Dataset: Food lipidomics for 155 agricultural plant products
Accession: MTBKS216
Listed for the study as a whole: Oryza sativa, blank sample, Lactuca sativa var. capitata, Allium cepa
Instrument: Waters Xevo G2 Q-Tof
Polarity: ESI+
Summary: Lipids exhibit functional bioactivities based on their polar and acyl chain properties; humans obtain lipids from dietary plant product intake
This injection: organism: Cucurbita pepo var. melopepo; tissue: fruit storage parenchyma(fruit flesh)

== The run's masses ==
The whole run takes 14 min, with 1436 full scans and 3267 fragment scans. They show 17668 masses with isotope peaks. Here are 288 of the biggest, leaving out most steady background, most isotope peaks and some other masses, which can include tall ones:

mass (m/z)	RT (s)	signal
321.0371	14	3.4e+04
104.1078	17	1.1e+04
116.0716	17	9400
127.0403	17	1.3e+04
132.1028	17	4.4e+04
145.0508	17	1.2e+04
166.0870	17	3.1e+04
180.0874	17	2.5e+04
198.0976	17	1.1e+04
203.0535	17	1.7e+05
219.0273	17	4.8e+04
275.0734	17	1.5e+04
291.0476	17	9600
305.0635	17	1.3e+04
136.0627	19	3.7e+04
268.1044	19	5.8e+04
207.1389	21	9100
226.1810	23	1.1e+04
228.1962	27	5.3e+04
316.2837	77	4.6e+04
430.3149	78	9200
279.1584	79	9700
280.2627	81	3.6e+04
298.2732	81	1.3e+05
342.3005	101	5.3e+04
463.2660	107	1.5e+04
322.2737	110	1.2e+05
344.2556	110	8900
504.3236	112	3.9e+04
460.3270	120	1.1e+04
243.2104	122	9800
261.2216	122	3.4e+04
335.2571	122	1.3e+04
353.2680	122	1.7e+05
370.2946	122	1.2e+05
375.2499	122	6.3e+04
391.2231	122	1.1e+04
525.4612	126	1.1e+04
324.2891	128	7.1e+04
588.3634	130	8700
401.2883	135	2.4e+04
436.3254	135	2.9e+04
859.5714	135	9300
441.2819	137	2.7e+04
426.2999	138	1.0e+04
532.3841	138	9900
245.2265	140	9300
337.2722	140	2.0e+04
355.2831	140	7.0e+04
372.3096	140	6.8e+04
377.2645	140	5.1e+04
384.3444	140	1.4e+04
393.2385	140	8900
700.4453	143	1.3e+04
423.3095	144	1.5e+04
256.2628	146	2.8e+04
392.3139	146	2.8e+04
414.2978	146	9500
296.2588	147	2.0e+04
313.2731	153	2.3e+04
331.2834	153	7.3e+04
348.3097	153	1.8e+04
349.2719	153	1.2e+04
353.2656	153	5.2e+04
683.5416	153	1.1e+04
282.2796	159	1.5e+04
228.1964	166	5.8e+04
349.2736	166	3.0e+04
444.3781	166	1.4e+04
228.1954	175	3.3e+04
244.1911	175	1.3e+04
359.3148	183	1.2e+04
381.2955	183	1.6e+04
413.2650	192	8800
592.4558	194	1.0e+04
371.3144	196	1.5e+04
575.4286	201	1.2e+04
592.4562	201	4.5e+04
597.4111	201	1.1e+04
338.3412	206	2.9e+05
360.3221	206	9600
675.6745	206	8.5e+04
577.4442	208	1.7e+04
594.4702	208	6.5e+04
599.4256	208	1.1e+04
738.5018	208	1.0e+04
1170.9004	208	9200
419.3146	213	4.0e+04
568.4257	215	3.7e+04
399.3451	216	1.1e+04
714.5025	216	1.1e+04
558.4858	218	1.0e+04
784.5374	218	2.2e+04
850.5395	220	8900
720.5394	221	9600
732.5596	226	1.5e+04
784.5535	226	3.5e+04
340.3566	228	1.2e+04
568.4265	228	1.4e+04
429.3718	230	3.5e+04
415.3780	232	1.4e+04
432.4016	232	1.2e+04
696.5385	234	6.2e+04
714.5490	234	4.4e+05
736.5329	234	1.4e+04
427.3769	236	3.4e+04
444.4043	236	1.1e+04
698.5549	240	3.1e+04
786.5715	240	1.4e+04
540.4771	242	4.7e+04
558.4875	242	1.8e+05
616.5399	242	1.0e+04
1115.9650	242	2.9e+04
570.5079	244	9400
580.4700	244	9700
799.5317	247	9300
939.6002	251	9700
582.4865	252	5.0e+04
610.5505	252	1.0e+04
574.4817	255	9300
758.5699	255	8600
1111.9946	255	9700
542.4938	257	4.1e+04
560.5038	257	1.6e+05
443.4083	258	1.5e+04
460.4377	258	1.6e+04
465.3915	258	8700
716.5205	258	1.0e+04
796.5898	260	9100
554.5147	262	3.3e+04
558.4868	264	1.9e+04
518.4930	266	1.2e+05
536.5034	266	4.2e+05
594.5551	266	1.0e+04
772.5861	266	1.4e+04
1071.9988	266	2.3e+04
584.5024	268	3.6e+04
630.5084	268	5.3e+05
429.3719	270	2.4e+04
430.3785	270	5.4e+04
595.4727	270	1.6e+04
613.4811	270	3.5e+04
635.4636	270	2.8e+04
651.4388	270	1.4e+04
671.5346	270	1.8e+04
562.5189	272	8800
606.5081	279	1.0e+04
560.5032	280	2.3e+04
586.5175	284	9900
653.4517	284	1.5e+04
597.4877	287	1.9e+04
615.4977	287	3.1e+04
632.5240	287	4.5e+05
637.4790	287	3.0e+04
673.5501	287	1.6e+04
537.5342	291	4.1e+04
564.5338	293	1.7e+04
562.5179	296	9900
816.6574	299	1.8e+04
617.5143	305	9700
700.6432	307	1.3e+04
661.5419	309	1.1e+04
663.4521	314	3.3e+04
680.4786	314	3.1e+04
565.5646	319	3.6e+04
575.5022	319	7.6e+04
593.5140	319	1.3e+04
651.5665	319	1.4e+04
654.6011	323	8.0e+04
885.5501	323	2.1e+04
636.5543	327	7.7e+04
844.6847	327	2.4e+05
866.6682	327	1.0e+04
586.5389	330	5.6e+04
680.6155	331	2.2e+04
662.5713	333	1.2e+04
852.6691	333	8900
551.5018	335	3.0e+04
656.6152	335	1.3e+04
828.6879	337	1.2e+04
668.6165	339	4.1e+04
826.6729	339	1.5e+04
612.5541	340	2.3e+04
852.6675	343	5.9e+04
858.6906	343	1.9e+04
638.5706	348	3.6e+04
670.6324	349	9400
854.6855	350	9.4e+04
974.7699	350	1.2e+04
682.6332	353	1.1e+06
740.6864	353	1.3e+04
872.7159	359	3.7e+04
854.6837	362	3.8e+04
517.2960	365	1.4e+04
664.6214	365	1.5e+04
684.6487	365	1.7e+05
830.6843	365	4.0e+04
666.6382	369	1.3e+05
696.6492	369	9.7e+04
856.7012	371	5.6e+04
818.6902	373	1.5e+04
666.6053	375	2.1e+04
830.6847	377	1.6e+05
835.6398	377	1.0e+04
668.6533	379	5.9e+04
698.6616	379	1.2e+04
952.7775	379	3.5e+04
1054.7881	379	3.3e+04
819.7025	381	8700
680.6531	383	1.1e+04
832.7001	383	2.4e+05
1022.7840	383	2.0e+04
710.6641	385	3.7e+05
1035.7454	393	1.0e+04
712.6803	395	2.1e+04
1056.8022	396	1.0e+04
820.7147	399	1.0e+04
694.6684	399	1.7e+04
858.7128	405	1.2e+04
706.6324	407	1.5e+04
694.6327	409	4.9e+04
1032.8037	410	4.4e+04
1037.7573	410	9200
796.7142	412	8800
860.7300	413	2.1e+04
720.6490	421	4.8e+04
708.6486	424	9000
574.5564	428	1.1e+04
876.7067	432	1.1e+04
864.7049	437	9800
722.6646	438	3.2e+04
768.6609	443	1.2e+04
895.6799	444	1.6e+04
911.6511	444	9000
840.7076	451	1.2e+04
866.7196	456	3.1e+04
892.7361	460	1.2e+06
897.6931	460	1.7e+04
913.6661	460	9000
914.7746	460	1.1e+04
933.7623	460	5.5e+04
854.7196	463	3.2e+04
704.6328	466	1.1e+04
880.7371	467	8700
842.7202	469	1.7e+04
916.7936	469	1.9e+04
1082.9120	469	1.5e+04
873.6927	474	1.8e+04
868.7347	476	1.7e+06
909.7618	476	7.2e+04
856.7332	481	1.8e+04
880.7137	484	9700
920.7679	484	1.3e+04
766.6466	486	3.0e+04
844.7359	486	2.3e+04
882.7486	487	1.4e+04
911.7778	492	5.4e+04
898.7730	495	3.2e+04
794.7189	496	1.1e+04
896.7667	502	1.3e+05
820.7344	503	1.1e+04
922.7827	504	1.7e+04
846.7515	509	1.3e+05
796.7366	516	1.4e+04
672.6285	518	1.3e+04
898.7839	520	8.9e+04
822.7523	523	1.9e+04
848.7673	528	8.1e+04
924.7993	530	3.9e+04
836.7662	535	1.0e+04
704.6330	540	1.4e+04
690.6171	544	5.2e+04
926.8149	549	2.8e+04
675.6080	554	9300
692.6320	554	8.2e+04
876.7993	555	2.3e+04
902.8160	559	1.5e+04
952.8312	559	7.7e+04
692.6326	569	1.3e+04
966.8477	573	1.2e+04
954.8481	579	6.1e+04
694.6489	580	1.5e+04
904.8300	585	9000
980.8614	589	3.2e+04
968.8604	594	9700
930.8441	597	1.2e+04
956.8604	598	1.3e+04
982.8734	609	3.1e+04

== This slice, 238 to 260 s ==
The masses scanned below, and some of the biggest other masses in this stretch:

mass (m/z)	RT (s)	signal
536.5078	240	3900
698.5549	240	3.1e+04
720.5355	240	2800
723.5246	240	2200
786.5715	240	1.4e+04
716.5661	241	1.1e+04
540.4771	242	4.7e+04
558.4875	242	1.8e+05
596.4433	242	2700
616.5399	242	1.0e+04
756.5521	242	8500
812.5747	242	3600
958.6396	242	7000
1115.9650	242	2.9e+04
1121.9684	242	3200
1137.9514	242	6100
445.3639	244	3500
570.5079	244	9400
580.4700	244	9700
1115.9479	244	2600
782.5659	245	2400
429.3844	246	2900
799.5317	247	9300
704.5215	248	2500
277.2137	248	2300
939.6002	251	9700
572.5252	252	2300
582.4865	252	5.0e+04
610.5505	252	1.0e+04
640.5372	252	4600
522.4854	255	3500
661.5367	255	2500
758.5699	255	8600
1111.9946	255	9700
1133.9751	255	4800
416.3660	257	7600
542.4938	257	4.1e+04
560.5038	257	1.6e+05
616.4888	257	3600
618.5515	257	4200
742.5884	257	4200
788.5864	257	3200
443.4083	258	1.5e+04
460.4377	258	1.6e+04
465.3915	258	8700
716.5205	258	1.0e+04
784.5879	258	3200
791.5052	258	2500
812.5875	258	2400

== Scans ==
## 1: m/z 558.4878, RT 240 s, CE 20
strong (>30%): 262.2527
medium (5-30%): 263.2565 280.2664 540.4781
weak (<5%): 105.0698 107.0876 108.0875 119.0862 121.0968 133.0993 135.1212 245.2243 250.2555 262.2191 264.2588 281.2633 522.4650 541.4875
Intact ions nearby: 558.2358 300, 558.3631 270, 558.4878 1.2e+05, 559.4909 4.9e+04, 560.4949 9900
The ion is C36H64NO3+. Class: Fatty Acyls.
Peak assignments:
250.2555 C17H32N+
262.2527 C18H32N+
280.2664 C18H34NO+
540.4781 C36H62NO2+

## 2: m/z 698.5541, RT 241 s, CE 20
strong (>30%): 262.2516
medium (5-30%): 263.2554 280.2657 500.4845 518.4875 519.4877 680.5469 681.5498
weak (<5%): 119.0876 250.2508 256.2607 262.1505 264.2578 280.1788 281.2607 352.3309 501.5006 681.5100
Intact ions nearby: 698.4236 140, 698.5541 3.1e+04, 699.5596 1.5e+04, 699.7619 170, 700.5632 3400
C40H76NO8+; most likely C40H75NO8 as [M+H]+. No structure assigned. Class: Sphingolipids.
Peak assignments:
262.2516 C18H32N+
280.2657 C18H34NO+
500.4845 C34H62NO+
519.4877 C38H63+
680.5469 C40H74NO7+

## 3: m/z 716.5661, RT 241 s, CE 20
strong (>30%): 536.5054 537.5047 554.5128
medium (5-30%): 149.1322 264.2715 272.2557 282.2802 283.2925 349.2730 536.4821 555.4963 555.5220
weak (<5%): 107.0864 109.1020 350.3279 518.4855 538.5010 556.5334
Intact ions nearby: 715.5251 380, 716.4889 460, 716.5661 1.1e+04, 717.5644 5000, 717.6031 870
C40H78NO9+; most likely C40H77NO9 as [M+H]+. No structure assigned. Class: Sphingolipids.
Peak assignments:
107.0864 C8H11+
149.1322 C11H17+
272.2557 C16H34NO2+
282.2802 C18H36NO+
349.2730 C22H37O3+
536.4821 C37H62NO+
536.5054 C34H66NO3+
537.5047 C38H65O+
554.5128 C34H68NO4+
555.4963 C34H67O5+
556.5334 C34H70NO4+

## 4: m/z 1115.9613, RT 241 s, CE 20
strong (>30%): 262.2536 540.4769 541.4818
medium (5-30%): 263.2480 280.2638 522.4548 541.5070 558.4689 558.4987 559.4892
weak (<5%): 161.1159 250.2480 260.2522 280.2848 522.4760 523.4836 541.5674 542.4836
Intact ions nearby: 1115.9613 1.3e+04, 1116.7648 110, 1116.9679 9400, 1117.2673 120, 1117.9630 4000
Appears at about the same time as scan 1, and the two masses fit one molecule, C36H63NO3, as [M+H]+ there and [2M+H]+ here. The ion is then C72H127N2O6+.

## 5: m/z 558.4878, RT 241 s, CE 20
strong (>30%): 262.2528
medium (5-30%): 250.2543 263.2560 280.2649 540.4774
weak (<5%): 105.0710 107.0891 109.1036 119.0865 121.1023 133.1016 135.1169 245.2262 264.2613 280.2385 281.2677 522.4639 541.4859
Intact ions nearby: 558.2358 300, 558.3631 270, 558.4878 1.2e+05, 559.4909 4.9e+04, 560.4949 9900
The ion is C36H64NO3+. Class: Fatty Acyls.
Peak assignments:
250.2543 C17H32N+
262.2528 C18H32N+
280.2649 C18H34NO+
540.4774 C36H62NO2+

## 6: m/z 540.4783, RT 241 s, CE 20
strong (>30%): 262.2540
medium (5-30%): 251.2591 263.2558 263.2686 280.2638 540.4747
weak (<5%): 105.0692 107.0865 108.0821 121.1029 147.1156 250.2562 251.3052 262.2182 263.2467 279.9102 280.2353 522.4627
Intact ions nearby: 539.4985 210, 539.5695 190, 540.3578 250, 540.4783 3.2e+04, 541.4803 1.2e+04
Appears at about the same time as scan 1, and the two masses fit one molecule, C36H63NO3, as [M+H]+ there and [M+H-H2O]+ here. Probably Cer 36:5;O2, C36H63NO3, as [M+H-H2O]+. Another ion of the same compound would help confirm this.
Peak assignments:
262.2540 C18H32N+
280.2638 C18H34NO+
540.4747 C36H62NO2+ precursor

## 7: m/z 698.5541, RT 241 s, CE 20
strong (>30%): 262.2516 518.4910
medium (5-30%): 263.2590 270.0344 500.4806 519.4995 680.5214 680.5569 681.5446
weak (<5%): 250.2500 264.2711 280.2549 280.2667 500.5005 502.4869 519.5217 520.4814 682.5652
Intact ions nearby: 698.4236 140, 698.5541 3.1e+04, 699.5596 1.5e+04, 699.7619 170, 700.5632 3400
C40H76NO8+; most likely C40H75NO8 as [M+H]+. No structure assigned. Class: Sphingolipids.
Peak assignments:
262.2516 C18H32N+
500.4806 C34H62NO+
502.4869 C30H64NO4+
518.4910 C34H64NO2+

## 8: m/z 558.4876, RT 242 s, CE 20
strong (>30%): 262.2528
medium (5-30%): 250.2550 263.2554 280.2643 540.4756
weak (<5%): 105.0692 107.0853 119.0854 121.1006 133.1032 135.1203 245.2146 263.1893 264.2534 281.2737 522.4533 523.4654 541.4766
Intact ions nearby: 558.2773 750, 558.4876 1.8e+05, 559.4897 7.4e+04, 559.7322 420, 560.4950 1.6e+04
Comes out with scan 6, and the two masses fit one molecule, C36H63NO3, as [M+H-H2O]+ there and [M+H]+ here. So this ion is probably C36H64NO3+.
Peak assignments:
250.2550 C17H32N+
262.2528 C18H32N+
280.2643 C18H34NO+
540.4756 C36H62NO2+

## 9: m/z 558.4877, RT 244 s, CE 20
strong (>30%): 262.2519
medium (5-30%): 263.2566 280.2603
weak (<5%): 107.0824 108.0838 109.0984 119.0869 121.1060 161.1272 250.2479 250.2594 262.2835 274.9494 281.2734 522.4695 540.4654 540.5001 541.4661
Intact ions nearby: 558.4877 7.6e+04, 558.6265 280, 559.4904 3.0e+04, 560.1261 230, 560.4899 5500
Appears at about the same time as scan 6, and together they fit one molecule, C36H63NO3, as [M+H-H2O]+ there and [M+H]+ here. A weak lead: Cer 36:5;O2, C36H63NO3, [M+H]+. A better scan would help confirm this.
Peak assignments:
262.2519 C18H32N+

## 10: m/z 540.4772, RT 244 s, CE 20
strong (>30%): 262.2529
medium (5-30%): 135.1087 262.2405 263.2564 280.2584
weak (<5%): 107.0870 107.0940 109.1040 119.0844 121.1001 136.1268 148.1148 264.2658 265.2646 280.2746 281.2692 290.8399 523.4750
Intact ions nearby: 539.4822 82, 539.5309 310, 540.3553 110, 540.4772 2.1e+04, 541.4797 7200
Elutes with scan 1, and the two masses fit one molecule, C36H63NO3, as [M+H]+ there and [M+H-H2O]+ here. A weak lead: Cer 36:5;O2, C36H63NO3, [M+H-H2O]+. Another ion of the same compound would help confirm this.
Peak assignments:
262.2529 C18H32N+

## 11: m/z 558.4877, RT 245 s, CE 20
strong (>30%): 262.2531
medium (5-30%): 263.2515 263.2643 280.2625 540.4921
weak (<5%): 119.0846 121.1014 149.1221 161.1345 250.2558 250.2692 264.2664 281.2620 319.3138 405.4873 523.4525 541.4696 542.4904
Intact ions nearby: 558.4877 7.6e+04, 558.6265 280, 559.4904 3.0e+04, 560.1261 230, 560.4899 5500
Appears at about the same time as scan 6, and the two masses fit one molecule, C36H63NO3, as [M+H-H2O]+ there and [M+H]+ here. A weak lead: Cer 36:5;O2, C36H63NO3, [M+H]+. A better scan would help confirm this.
Peak assignments:
262.2531 C18H32N+
280.2625 C18H34NO+

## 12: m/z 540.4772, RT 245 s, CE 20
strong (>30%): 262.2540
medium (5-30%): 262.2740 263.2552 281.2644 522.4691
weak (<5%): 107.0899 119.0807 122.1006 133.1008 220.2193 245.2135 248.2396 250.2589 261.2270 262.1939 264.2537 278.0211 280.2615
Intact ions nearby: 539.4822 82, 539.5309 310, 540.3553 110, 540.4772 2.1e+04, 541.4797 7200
Elutes with scan 1, and together they fit one molecule, C36H63NO3, as [M+H]+ there and [M+H-H2O]+ here. A weak lead: Cer 36:5;O2, C36H63NO3, [M+H-H2O]+. Another ion of the same compound would help confirm this.
Peak assignments:
262.2540 C18H32N+
280.2615 C18H34NO+
522.4691 C36H60NO+

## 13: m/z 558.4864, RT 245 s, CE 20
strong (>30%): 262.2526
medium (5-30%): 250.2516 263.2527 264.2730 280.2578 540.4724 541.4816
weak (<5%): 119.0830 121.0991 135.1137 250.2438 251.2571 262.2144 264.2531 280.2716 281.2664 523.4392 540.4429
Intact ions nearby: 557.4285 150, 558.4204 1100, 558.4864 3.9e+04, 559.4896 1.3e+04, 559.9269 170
Elutes with scan 6, and together they fit one molecule, C36H63NO3, as [M+H-H2O]+ there and [M+H]+ here. A weak lead: Cer 36:5;O2, C36H63NO3, [M+H]+. A better scan would help confirm this.
Peak assignments:
250.2516 C17H32N+
262.2526 C18H32N+
540.4724 C36H62NO2+

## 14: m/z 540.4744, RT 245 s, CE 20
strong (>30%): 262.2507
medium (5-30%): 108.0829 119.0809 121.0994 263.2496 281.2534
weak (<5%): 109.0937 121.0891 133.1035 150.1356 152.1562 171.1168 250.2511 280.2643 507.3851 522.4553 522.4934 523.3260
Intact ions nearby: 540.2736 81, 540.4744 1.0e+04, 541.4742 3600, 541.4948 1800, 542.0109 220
Elutes with scan 1, and together they fit one molecule, C36H63NO3, as [M+H]+ there and [M+H-H2O]+ here. A weak lead: Cer 36:5;O2, C36H63NO3, [M+H-H2O]+. Another ion of the same compound would help confirm this.
Peak assignments:
262.2507 C18H32N+

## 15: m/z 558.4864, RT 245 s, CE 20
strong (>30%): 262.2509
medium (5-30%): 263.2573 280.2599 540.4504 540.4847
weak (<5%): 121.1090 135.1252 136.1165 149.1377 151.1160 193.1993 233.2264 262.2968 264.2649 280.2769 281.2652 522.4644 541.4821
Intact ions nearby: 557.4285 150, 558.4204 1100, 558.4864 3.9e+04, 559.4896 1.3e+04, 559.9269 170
Elutes with scan 6, and together they fit one molecule, C36H63NO3, as [M+H-H2O]+ there and [M+H]+ here. A weak lead: Cer 36:5;O2, C36H63NO3, [M+H]+. A better scan would help confirm this.
Peak assignments:
262.2509 C18H32N+

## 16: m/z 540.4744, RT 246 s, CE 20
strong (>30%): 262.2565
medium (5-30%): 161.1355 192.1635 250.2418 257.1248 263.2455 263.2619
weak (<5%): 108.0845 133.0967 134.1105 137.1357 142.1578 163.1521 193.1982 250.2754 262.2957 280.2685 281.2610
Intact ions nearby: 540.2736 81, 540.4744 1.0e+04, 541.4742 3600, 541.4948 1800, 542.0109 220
Appears at about the same time as scan 1, and together they fit one molecule, C36H63NO3, as [M+H]+ there and [M+H-H2O]+ here. That would make the ion C36H62NO2+.

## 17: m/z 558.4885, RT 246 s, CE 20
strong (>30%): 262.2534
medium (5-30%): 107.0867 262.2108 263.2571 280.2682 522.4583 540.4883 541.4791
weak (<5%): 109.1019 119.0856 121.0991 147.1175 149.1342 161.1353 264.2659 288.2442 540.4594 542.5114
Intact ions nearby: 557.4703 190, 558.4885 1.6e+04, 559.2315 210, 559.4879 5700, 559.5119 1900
Appears at about the same time as scan 6, and the two masses fit one molecule, C36H63NO3, as [M+H-H2O]+ there and [M+H]+ here. Probably Cer 36:5;O2, C36H63NO3, as [M+H]+.
Peak assignments:
107.0867 C8H11+
119.0856 C9H11+
262.2534 C18H32N+

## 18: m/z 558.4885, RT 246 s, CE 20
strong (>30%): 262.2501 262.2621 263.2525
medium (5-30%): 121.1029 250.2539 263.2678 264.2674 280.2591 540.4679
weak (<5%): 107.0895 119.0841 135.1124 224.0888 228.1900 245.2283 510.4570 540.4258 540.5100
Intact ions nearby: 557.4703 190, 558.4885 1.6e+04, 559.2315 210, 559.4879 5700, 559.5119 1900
Comes out with scan 6, and the two masses fit one molecule, C36H63NO3, as [M+H-H2O]+ there and [M+H]+ here. The ion is then C36H64NO3+.

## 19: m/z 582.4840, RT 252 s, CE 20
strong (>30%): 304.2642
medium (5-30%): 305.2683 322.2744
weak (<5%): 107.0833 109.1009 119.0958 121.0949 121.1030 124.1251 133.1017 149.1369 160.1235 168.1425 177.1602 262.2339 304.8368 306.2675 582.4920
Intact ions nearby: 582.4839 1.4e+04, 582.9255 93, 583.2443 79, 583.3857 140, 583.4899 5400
Lipid Cer 36:4;O2 (C36H65NO3, [M+Na]+); chains and positions are not fixed. Another ion of the same compound would help confirm this.

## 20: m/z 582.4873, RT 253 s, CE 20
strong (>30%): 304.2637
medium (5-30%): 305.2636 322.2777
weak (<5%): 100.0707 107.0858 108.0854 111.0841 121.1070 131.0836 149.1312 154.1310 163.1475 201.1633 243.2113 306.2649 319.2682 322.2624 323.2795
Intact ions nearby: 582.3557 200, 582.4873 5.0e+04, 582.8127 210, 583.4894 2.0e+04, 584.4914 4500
Probably Cer 36:4;O2, C36H65NO3, as [M+Na]+. Another ion of the same compound would help confirm this.

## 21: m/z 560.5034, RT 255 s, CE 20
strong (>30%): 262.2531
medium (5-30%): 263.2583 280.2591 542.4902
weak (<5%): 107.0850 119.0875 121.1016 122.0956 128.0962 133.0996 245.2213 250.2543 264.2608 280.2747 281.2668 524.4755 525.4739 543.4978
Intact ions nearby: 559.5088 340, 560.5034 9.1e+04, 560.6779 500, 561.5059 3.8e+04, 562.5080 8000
A weak lead: Cer 36:4;O2, C36H65NO3, [M+H]+.
Peak assignments:
250.2543 C17H32N+
262.2531 C18H32N+
542.4902 C36H64NO2+

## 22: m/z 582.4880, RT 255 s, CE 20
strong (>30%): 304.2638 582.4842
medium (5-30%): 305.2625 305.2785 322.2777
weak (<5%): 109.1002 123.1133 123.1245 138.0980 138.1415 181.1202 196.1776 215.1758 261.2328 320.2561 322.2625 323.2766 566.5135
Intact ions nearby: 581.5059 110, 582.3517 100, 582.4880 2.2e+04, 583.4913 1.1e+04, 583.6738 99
Probably Cer 36:4;O2, C36H65NO3, as [M+Na]+. Another ion of the same compound would help confirm this.
Peak assignments:
181.1202 C9H18NaO2+
305.2785 C19H38NaO+
582.4842 C36H65NNaO3+ precursor

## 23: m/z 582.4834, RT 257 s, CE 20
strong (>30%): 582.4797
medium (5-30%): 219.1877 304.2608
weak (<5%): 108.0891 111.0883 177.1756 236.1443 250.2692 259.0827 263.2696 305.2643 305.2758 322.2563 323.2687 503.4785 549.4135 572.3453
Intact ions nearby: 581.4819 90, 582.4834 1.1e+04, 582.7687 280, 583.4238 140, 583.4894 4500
The ion is C36H65NNaO3+. Another ion of the same compound would help confirm this.

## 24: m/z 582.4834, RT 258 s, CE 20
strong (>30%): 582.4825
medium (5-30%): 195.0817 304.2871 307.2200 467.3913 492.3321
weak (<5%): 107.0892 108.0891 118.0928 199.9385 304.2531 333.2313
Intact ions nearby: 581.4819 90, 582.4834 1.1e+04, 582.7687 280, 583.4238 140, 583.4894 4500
The ion is C36H65NNaO3+. Another ion of the same compound would help confirm this.

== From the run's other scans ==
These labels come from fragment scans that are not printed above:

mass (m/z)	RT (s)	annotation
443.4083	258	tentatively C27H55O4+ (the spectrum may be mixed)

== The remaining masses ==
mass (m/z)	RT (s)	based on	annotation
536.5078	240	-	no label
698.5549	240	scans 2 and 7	probably C40H75NO8 [M+H]+
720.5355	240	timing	probably [M+Na]+ of the molecule that gives 698.5549 (C40H75NO8)
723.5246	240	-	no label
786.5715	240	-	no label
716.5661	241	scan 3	probably C40H77NO9 [M+H]+
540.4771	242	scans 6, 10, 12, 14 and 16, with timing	probably [M+H-H2O]+ of the molecule that gives 558.4875 (likely Cer 36:5;O2)
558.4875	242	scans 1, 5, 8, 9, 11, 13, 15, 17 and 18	likely Cer 36:5;O2, C36H63NO3 [M+H]+
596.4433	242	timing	probably [M+K]+ of the molecule that gives 558.4875 (likely Cer 36:5;O2)
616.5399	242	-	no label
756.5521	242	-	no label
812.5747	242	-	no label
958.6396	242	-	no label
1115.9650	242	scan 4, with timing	probably [2M+H]+ of the molecule that gives 558.4875 (likely Cer 36:5;O2)
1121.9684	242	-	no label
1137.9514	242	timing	probably [2M+Na]+ of the molecule that gives 558.4875 (likely Cer 36:5;O2)
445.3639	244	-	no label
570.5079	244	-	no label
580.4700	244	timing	probably [M+Na]+ of the molecule that gives 558.4875 (likely Cer 36:5;O2)
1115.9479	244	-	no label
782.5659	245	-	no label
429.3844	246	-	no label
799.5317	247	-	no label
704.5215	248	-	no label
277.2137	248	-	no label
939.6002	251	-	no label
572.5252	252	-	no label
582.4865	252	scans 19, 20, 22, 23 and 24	likely Cer 36:4;O2, C36H65NO3 [M+Na]+
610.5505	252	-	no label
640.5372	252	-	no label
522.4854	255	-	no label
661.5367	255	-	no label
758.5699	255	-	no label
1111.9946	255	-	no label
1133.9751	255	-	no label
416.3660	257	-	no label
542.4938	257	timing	probably [M+H-H2O]+ of the molecule that gives 560.5038 (tentatively Cer 36:4;O2)
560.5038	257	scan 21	tentatively Cer 36:4;O2, C36H65NO3 [M+H]+
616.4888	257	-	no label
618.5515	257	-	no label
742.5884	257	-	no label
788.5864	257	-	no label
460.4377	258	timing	probably [M+NH4]+ of the molecule that gives 443.4083 (tentatively C27H54O4)
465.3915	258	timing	probably [M+Na]+ of the molecule that gives 443.4083 (tentatively C27H54O4)
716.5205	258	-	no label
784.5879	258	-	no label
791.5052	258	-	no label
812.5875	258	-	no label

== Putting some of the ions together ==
- At 240 s, 2 masses probably come from one molecule, C40H75NO8: 698.5549 [M+H]+ and 720.5355 [M+Na]+.
- At 242 s, 6 masses probably come from one molecule, likely Cer 36:5;O2 (C36H63NO3): 558.4875 [M+H]+, 580.4700 [M+Na]+, 596.4433 [M+K]+, 540.4771 [M+H-H2O]+, 1115.9650 [2M+H]+ and 1137.9514 [2M+Na]+.
- At 257 s, 2 masses probably come from one molecule, tentatively Cer 36:4;O2 (C36H65NO3): 560.5038 [M+H]+ and 542.4938 [M+H-H2O]+.
- At 258 s, 3 masses probably come from one molecule, C27H54O4: 443.4083 [M+H]+, 465.3915 [M+Na]+ and 460.4377 [M+NH4]+.